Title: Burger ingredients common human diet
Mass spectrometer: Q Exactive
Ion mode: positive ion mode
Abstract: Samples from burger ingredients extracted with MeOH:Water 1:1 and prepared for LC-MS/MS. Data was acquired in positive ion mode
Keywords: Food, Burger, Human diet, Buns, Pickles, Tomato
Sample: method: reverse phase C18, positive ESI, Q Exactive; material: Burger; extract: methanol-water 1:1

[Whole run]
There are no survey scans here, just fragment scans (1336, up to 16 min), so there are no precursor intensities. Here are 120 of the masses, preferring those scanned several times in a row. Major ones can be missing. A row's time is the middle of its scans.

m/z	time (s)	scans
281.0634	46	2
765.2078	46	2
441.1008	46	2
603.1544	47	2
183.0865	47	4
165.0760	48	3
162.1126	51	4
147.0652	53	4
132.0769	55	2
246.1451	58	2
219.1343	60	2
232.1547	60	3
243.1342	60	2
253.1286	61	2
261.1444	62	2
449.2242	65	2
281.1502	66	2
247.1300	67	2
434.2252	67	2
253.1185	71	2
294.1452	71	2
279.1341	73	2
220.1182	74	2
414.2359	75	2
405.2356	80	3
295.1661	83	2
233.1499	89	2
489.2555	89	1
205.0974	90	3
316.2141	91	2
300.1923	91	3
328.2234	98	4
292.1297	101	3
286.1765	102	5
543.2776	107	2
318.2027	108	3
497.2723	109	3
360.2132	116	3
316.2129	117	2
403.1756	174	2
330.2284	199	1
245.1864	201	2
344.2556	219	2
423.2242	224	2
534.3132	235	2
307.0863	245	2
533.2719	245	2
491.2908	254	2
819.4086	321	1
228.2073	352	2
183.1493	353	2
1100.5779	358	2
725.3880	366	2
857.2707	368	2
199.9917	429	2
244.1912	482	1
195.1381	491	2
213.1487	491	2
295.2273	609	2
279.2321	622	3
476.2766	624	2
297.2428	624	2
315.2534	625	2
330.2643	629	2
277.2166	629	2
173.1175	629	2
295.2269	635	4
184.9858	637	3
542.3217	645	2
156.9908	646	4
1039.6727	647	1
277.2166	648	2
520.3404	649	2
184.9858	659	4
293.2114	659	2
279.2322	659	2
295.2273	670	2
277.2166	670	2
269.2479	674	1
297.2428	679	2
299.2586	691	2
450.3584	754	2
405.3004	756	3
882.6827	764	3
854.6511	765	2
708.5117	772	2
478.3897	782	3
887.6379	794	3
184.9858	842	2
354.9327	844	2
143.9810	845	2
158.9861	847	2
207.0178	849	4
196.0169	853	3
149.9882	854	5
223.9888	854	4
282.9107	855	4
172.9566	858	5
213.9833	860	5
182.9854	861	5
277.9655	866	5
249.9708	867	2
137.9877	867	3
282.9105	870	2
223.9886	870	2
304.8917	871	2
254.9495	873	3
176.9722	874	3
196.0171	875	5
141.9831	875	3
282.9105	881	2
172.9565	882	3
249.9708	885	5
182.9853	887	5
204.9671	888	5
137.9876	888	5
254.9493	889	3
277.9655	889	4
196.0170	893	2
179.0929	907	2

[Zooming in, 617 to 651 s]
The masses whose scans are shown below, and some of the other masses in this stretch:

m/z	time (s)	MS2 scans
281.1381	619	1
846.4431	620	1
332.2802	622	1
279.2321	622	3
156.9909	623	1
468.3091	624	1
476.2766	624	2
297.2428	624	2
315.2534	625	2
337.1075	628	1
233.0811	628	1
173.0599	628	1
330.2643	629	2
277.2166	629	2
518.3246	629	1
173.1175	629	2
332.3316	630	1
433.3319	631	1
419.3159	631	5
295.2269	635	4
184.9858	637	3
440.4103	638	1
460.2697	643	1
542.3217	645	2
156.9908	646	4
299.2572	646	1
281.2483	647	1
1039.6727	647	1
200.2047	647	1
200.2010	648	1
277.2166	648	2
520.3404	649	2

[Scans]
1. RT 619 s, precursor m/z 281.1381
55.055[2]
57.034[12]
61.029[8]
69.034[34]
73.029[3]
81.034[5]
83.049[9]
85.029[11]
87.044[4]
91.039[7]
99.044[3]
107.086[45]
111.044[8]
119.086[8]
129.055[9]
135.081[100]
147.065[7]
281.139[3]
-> Ion formula C15H21O5+; adduct and structure open. Estimated probability 1.00.
Peak assignments: 57.034 C3H5O+; 61.029 C2H5O2+; 69.034 C4H5O+; 81.034 C5H5O+; 83.049 C5H7O+; 85.029 C4H5O2+; 91.039 C3H7O3+; 107.086 C8H11+; 111.044 C6H7O2+; 119.086 C9H11+; 129.055 C6H9O3+; 135.081 C9H11O+; 147.065 C6H11O4+; 281.139 C15H21O5+ (precursor)
Ranked candidates for C15H22O6 [M+H-H2O]+: 27% Cc1ccc(C2OC(CO)C(O)C(C(O)CO)O2)cc1C; 9% Cc1ccc(C2OCC(O)C(C(O)C(O)CO)O2)cc1C; 7% Cc1ccc(C2OCC(O)C(C(O)C(O)CO)O2)c(C)c1; 57% not listed

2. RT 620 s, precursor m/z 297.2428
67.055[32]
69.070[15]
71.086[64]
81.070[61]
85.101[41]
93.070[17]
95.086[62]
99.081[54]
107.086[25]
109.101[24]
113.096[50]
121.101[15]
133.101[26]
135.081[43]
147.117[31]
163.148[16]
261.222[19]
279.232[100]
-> Ion formula C18H33O3+; adduct and structure open. Estimated probability 1.00.
Peak assignments: 67.055 C5H7+; 69.070 C5H9+; 71.086 C5H11+; 81.070 C6H9+; 85.101 C6H13+; 93.070 C7H9+; 95.086 C7H11+; 99.081 C6H11O+; 107.086 C8H11+; 109.101 C8H13+; 113.096 C7H13O+; 121.101 C9H13+; 133.101 C10H13+; 135.081 C9H11O+; 147.117 C11H15+; 163.148 C12H19+; 261.222 C18H29O+ loss of 2 H2O; 279.232 C18H31O2+ loss of H2O

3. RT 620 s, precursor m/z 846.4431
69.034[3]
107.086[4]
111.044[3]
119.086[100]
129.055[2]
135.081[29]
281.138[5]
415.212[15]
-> Fragments with one fitting formula: 135.081 C9H11O+, 119.086 C9H11+.

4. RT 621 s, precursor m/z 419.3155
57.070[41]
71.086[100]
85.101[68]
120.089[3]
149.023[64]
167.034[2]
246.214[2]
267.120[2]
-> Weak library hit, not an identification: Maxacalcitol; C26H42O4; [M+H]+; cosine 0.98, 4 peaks. Tentative formulas, best first: C26H43O4+ 0.84. If C26H43O4+: assigned product ions: 149.023 C8H5O3+, 85.101 C6H13+, 71.086 C5H11+, 57.070 C4H9+.

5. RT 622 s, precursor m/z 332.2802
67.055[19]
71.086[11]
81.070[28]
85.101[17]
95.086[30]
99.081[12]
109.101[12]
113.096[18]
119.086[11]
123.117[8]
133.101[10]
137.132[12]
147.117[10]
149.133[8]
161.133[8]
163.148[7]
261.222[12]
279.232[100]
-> Ion C18H38NO4+, likely [M+NH4]+ of C18H34O4; structure open. Estimated probability 0.97.
Peak assignments: 67.055 C5H7+; 71.086 C5H11+; 81.070 C6H9+; 85.101 C6H13+; 95.086 C7H11+; 99.081 C6H11O+; 109.101 C8H13+; 113.096 C7H13O+; 119.086 C9H11+; 123.117 C9H15+; 133.101 C10H13+; 137.132 C10H17+; 147.117 C11H15+; 149.133 C11H17+; 161.133 C12H17+; 163.148 C12H19+; 261.222 C18H29O+; 279.232 C18H31O2+ loss of 2 H2O + NH3

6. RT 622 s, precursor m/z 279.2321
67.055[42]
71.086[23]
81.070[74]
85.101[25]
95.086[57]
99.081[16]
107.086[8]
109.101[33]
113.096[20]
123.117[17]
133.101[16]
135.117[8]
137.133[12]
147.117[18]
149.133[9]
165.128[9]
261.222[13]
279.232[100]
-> Comes out with scan 5, and together they fit one molecule, C18H34O4, as [M+NH4]+ there and [M+H-2H2O]+ here. The ion is then C18H31O2+.
Peak assignments: 67.055 C5H7+; 71.086 C5H11+; 81.070 C6H9+; 85.101 C6H13+; 95.086 C7H11+; 99.081 C6H11O+; 107.086 C8H11+; 109.101 C8H13+; 113.096 C7H13O+; 123.117 C9H15+; 133.101 C10H13+; 135.117 C10H15+; 137.133 C10H17+; 147.117 C11H15+; 149.133 C11H17+; 165.128 C11H17O+; 261.222 C18H29O+ loss of H2O; 279.232 C18H31O2+ (precursor)

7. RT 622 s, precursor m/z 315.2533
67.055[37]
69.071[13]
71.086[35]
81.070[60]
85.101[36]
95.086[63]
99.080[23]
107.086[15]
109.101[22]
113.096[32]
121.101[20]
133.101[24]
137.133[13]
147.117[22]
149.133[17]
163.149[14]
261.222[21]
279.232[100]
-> Comes out with scan 5, and together they fit one molecule, C18H34O4, as [M+NH4]+ there and [M+H]+ here. That would make the ion C18H35O4+.
Peak assignments: 67.055 C5H7+; 69.071 C5H9+; 71.086 C5H11+; 81.070 C6H9+; 85.101 C6H13+; 95.086 C7H11+; 99.080 C6H11O+; 107.086 C8H11+; 109.101 C8H13+; 113.096 C7H13O+; 121.101 C9H13+; 133.101 C10H13+; 137.133 C10H17+; 147.117 C11H15+; 149.133 C11H17+; 163.149 C12H19+; 261.222 C18H29O+ loss of 3 H2O; 279.232 C18H31O2+ loss of 2 H2O

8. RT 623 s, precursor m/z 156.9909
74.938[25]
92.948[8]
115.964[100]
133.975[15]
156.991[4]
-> Reads as inorganic or metal-containing ion. Estimated probability 0.80.

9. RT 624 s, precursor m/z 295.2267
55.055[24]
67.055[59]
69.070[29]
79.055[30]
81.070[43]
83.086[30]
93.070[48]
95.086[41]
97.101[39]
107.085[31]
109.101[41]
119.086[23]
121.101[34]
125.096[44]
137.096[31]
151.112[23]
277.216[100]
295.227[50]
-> Ion formula C18H31O3+; adduct and structure open. Estimated probability 1.00.
Peak assignments: 55.055 C4H7+; 67.055 C5H7+; 69.070 C5H9+; 79.055 C6H7+; 81.070 C6H9+; 83.086 C6H11+; 93.070 C7H9+; 95.086 C7H11+; 97.101 C7H13+; 107.085 C8H11+; 109.101 C8H13+; 119.086 C9H11+; 121.101 C9H13+; 125.096 C8H13O+; 137.096 C9H13O+; 151.112 C10H15O+; 277.216 C18H29O2+ loss of H2O; 295.227 C18H31O3+ (precursor)

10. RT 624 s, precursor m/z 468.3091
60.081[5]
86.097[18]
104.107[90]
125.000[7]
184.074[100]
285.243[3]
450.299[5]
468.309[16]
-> LPC 14:0, C22H46NO7P, [M+H]+; lysophosphatidylcholine by its class-specific fragments.
Peak assignments: 60.081 C3H10N+; 86.097 C5H12N+; 104.107 C5H14NO+; 125.000 C2H6O4P+; 184.074 C5H15NO4P+; 450.299 C22H45NO6P+ loss of H2O; 468.309 C22H47NO7P+ (precursor)

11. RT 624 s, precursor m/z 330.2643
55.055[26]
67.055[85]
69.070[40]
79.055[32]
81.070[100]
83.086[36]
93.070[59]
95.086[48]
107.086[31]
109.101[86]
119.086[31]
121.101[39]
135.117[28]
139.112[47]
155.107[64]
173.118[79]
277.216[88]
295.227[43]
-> Ion C18H36NO4+, likely [M+NH4]+ of C18H32O4; structure open. Estimated probability 0.98.
Peak assignments: 55.055 C4H7+; 67.055 C5H7+; 69.070 C5H9+; 79.055 C6H7+; 81.070 C6H9+; 83.086 C6H11+; 93.070 C7H9+; 95.086 C7H11+; 107.086 C8H11+; 109.101 C8H13+; 119.086 C9H11+; 121.101 C9H13+; 135.117 C10H15+; 139.112 C9H15O+; 155.107 C9H15O2+; 173.118 C9H17O3+; 277.216 C18H29O2+ loss of 2 H2O + NH3; 295.227 C18H31O3+ loss of H2O + NH3

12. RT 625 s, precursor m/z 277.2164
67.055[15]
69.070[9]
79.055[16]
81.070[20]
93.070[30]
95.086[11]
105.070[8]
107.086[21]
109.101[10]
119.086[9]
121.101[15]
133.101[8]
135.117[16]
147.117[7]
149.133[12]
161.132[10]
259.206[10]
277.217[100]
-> Elutes with scan 11, and together they fit one molecule, C18H32O4, as [M+NH4]+ there and [M+H-2H2O]+ here. The ion is then C18H29O2+.
Peak assignments: 67.055 C5H7+; 69.070 C5H9+; 79.055 C6H7+; 81.070 C6H9+; 93.070 C7H9+; 95.086 C7H11+; 105.070 C8H9+; 107.086 C8H11+; 109.101 C8H13+; 119.086 C9H11+; 121.101 C9H13+; 133.101 C10H13+; 135.117 C10H15+; 147.117 C11H15+; 149.133 C11H17+; 161.132 C12H17+; 259.206 C18H27O+ loss of H2O; 277.217 C18H29O2+ (precursor)

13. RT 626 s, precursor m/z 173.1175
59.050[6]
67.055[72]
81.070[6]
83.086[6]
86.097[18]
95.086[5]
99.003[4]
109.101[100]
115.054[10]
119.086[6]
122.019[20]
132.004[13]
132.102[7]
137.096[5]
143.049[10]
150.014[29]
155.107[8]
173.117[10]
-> Mass differences fit CH2O2 + H2O to 109.101. Fragments with one fitting formula: 155.107 C9H15O2+, 132.102 C6H14NO2+, 109.101 C8H13+, 83.086 C6H11+, 81.070 C6H9+, 67.055 C5H7+, 59.050 C3H7O+.

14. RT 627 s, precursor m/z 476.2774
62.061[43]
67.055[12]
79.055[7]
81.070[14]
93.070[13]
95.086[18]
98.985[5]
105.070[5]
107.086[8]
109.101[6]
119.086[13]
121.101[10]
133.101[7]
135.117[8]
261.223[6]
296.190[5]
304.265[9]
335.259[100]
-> Fragments are those of a lysophosphatidylethanolamine. Mass fits LPE 18:3, C23H42NO7P, as [M+H]+.
Peak assignments: 62.061 C2H8NO+; 67.055 C5H7+; 79.055 C6H7+; 81.070 C6H9+; 93.070 C7H9+; 95.086 C7H11+; 98.985 H4O4P+; 105.070 C8H9+; 107.086 C8H11+; 109.101 C8H13+; 119.086 C9H11+; 121.101 C9H13+; 133.101 C10H13+; 135.117 C10H15+; 335.259 C21H35O3+

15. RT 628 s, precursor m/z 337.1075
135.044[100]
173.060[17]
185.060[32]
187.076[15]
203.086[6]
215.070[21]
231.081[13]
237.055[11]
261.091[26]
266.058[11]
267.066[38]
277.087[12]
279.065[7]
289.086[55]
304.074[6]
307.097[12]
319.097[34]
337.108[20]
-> [M+H-H2O]+ of Sesamin (C20H18O6); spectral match. c1cc2c(cc1C1OCC3C(c4ccc5c(c4)OCO5)OCC13)OCO2.
Peak assignments: 135.044 C8H7O2+; 173.060 C11H9O2+; 185.060 C12H9O2+; 187.076 C12H11O2+; 203.086 C16H11+; 215.070 C13H11O3+; 231.081 C17H11O+; 237.055 C15H9O3+; 261.091 C18H13O2+ loss of C2H4O3; 266.058 C16H10O4+•; 267.066 C16H11O4+ loss of C4H6O; 277.087 C18H13O3+ loss of C2H4O2; 279.065 C17H11O4+ loss of C3H6O; 289.086 C19H13O3+ loss of CH4O2; 307.097 C19H15O4+ loss of CH2O; 319.097 C20H15O4+ loss of H2O; 337.108 C20H17O5+ (precursor)

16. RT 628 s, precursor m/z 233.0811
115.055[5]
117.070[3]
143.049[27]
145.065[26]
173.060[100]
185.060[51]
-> Ion formula C13H13O4+; adduct and structure open. Estimated probability 0.99.
Peak assignments: 115.055 C9H7+; 143.049 C10H7O+ loss of C3H6O3; 145.065 C10H9O+ loss of C3H4O3; 173.060 C11H9O2+ loss of C2H4O2; 185.060 C12H9O2+ loss of CH4O2
Ranked candidates: 10% O=C1CC2Cc3cc4c(cc3CC2O1)OCO4 as [M+H]+; 9% O=C1CCC(C=Cc2ccc3c(c2)OCO3)O1 as [M+H]+ (in silico); 5% Samin, OC1OCC2C(c3ccc4c(c3)OCO4)OCC12 as [M+H-H2O]+; 4% 5-(1,3-benzodioxol-5-yl)-3-methylpenta-2,4-dienoic acid, CC(C=Cc1ccc2c(c1)OCO2)=CC(=O)O as [M+H]+; 72% not listed

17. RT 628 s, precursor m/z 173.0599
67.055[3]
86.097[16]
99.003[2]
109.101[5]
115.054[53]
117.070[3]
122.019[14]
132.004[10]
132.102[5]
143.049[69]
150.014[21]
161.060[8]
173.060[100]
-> Mass differences fit CH2O to 143.049. Fragments with one fitting formula: 115.054 C9H7+.

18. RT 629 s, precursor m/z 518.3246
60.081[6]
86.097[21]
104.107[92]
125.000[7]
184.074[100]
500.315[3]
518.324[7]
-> [M+H]+ of LPC 18:3, C26H48NO7P (rule-based lipid annotation).
Peak assignments: 60.081 C3H10N+; 86.097 C5H12N+; 104.107 C5H14NO+; 125.000 C2H6O4P+; 184.074 C5H15NO4P+; 518.324 C26H49NO7P+ (precursor)

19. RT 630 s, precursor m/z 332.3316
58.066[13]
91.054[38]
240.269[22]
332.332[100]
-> [M]+ of C23H42N: Benzyl-dimethyl-tetradecylammonium, CCCCCCCCCCCCCC[N+](C)(C)Cc1ccccc1, or an isomer much like it. Estimated probability 0.97. Likely class: Benzene and substituted derivatives.
Peak assignments: 58.066 C3H8N+; 91.054 C7H7+; 240.269 C16H34N+ loss of C7H8; 332.332 C23H42N+ (precursor)

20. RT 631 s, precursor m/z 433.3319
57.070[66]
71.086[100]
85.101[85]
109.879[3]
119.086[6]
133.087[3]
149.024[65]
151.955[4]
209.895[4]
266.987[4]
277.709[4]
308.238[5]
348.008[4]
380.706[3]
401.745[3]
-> Ion C27H45O4+, likely [M+H]+ of C27H44O4; structure open. Estimated probability 0.91.
Peak assignments: 57.070 C4H9+; 71.086 C5H11+; 85.101 C6H13+; 119.086 C9H11+; 149.024 C8H5O3+
Ranked candidates for C27H44O4 [M+H]+: 14% CC(C)CCCCCCCOC(=O)c1ccccc1C(=O)OCCCCCCC(C)C; 9% 2-O-decyl 1-O-nonyl benzene-1,2-dicarboxylate, CCCCCCCCCCOC(=O)c1ccccc1C(=O)OCCCCCCCCC; 77% not listed

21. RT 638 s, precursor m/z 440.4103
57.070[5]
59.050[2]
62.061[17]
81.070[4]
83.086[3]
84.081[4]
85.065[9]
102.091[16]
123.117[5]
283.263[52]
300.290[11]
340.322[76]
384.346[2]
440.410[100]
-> Ion C27H54NO3+, likely [M+H]+ of C27H53NO3; structure open. Estimated probability 0.98. Likely class: Fatty Acyls.
Peak assignments: 57.070 C4H9+; 62.061 C2H8NO+; 81.070 C6H9+; 84.081 C5H10N+; 85.065 C5H9O+; 102.091 C5H12NO+; 123.117 C9H15+; 283.263 C18H35O2+; 300.290 C18H38NO2+; 340.322 C21H42NO2+; 440.410 C27H54NO3+ (precursor)
Ranked candidates for C27H53NO3 [M+H]+: 20% CCCCCCCCCCCCCCCC(=O)OCCN1C(C)(C)CC(O)CC1(C)C (in silico); 80% not listed

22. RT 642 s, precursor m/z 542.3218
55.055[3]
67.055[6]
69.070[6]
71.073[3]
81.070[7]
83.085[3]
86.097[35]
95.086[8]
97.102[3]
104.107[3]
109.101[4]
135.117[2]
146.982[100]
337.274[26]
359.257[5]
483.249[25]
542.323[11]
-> Likely the lipid LPC 18:2 (C26H50NO7P, [M+Na]+). Estimated probability 0.84.
Peak assignments: 67.055 C5H7+; 69.070 C5H9+; 81.070 C6H9+; 86.097 C5H12N+; 95.086 C7H11+; 146.982 C2H5NaO4P+; 337.274 C21H37O3+; 483.249 C23H41NaO7P+ loss of C3H9N; 542.323 C26H50NNaO7P+ (precursor)

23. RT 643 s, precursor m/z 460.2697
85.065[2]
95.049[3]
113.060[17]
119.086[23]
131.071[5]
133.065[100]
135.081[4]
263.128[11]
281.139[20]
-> Best ion formula, uncertain: C26H38NO6+. Estimated probability 0.84.
Peak assignments: 113.060 C6H9O2+; 119.086 C9H11+; 131.071 C6H11O3+; 133.065 C9H9O+; 135.081 C9H11O+; 263.128 C15H19O4+; 281.139 C15H21O5+

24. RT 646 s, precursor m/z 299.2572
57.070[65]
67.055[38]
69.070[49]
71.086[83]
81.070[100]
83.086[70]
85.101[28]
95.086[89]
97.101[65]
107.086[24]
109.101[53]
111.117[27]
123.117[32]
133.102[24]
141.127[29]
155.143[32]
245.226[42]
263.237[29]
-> Ion C18H35O3+, likely [M+H]+ of C18H34O3; structure open. Estimated probability 0.84. Likely class: Fatty Acyls.
Peak assignments: 57.070 C4H9+; 67.055 C5H7+; 69.070 C5H9+; 71.086 C5H11+; 81.070 C6H9+; 83.086 C6H11+; 85.101 C6H13+; 95.086 C7H11+; 97.101 C7H13+; 107.086 C8H11+; 109.101 C8H13+; 111.117 C8H15+; 123.117 C9H15+; 133.102 C10H13+; 141.127 C9H17O+; 155.143 C10H19O+; 245.226 C18H29+ loss of 3 H2O; 263.237 C18H31O+ loss of 2 H2O
Ranked candidates for C18H34O3 [M+H]+: 46% 9-Oxooctadecanoic acid, CCCCCCCCCC(=O)CCCCCCCC(=O)O; 5% 10-Oxooctadecanoic acid, CCCCCCCCC(=O)CCCCCCCCC(=O)O; 4% FA 18:1+1O, CCCCCCCCC1OC1CCCCCCCC(=O)O; 45% not listed

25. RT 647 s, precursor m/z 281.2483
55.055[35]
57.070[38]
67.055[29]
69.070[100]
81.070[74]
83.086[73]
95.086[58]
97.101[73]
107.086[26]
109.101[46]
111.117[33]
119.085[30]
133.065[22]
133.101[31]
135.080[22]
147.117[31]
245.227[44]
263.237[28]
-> Ion formula C18H33O2+; adduct and structure open. Estimated probability 1.00.
Peak assignments: 55.055 C4H7+; 57.070 C4H9+; 67.055 C5H7+; 69.070 C5H9+; 81.070 C6H9+; 83.086 C6H11+; 95.086 C7H11+; 97.101 C7H13+; 107.086 C8H11+; 109.101 C8H13+; 111.117 C8H15+; 119.085 C9H11+; 133.101 C10H13+; 135.080 C9H11O+; 147.117 C11H15+; 245.227 C18H29+ loss of 2 H2O; 263.237 C18H31O+ loss of H2O

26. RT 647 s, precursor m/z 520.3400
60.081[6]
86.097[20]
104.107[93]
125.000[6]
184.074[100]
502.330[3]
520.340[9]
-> Elutes with scan 22, and together they fit one molecule, C26H50NO7P, as [M+Na]+ there and [M+H]+ here. [M+H]+ of LPC 18:2, C26H50NO7P (rule-based lipid annotation).
Peak assignments: 60.081 C3H10N+; 86.097 C5H12N+; 104.107 C5H14NO+; 125.000 C2H6O4P+; 184.074 C5H15NO4P+; 520.340 C26H51NO7P+ (precursor)

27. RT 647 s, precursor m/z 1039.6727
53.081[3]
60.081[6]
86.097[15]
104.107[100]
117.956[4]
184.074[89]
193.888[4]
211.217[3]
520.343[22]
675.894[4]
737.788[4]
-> Comes out with scan 22, and together they fit one molecule, C26H50NO7P, as [M+Na]+ there and [2M+H]+ here. That would make the ion C52H101N2O14P2+.
Peak assignments: 60.081 C3H10N+; 86.097 C5H12N+; 104.107 C5H14NO+; 184.074 C5H15NO4P+

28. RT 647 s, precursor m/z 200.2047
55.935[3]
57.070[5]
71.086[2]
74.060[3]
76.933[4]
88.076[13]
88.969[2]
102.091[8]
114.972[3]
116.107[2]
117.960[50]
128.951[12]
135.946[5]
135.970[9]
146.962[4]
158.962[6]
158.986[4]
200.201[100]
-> Not annotated.

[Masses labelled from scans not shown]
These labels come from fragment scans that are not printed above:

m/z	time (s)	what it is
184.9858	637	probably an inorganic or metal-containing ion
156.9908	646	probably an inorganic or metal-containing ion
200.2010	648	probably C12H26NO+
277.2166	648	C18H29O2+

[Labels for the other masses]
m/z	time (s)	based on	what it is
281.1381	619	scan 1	C15H21O5+
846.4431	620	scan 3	unlabelled
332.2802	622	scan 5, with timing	probably [M+NH4]+ of the molecule that gives 315.2534 (C18H34O4)
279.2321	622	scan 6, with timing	probably [M+H-2H2O]+ of the molecule that gives 315.2534 (C18H34O4)
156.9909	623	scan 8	probably an inorganic or metal-containing ion
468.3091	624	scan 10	LPC 14:0, C22H46NO7P [M+H]+
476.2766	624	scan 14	LPE 18:3, C23H42NO7P [M+H]+
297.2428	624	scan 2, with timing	probably [M+H-H2O]+ of the molecule that gives 315.2534 (C18H34O4)
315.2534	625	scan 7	probably C18H34O4 [M+H]+
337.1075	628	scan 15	putatively Sesamin, C20H18O6 [M+H-H2O]+
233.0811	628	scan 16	C13H13O4+
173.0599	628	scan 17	unlabelled
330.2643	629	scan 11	probably C18H32O4 [M+NH4]+
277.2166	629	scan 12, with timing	probably [M+H-2H2O]+ of the molecule that gives 330.2643 (C18H32O4)
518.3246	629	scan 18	LPC 18:3, C26H48NO7P [M+H]+
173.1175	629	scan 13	unlabelled
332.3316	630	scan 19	Benzyl-dimethyl-tetradecylammonium or an isomer, C23H42N [M]+, usually a lab contaminant
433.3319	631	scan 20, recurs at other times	probably C27H44O4 [M+H]+ (perhaps background, or a peak's tail)
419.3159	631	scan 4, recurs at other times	unlabelled (perhaps background, or a peak's tail)
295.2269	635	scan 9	C18H31O3+
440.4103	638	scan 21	probably C27H53NO3 [M+H]+
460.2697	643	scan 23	tentatively C26H38NO6+
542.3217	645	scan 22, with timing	probably [M+Na]+ of the molecule that gives 520.3404 (LPC 18:2)
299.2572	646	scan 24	probably C18H34O3 [M+H]+
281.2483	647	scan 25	C18H33O2+
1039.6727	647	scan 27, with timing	probably [2M+H]+ of the molecule that gives 520.3404 (LPC 18:2)
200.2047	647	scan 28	unlabelled
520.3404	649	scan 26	LPC 18:2, C26H50NO7P [M+H]+

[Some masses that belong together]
- At 625 s, 4 masses probably come from one molecule, C18H34O4: 315.2534 [M+H]+, 332.2802 [M+NH4]+, 297.2428 [M+H-H2O]+ and 279.2321 [M+H-2H2O]+.
- At 629 s, 2 masses probably come from one molecule, C18H32O4: 330.2643 [M+NH4]+ and 277.2166 [M+H-2H2O]+.
- At 649 s, 3 masses probably come from one molecule, LPC 18:2 (C26H50NO7P): 520.3404 [M+H]+, 542.3217 [M+Na]+ and 1039.6727 [2M+H]+.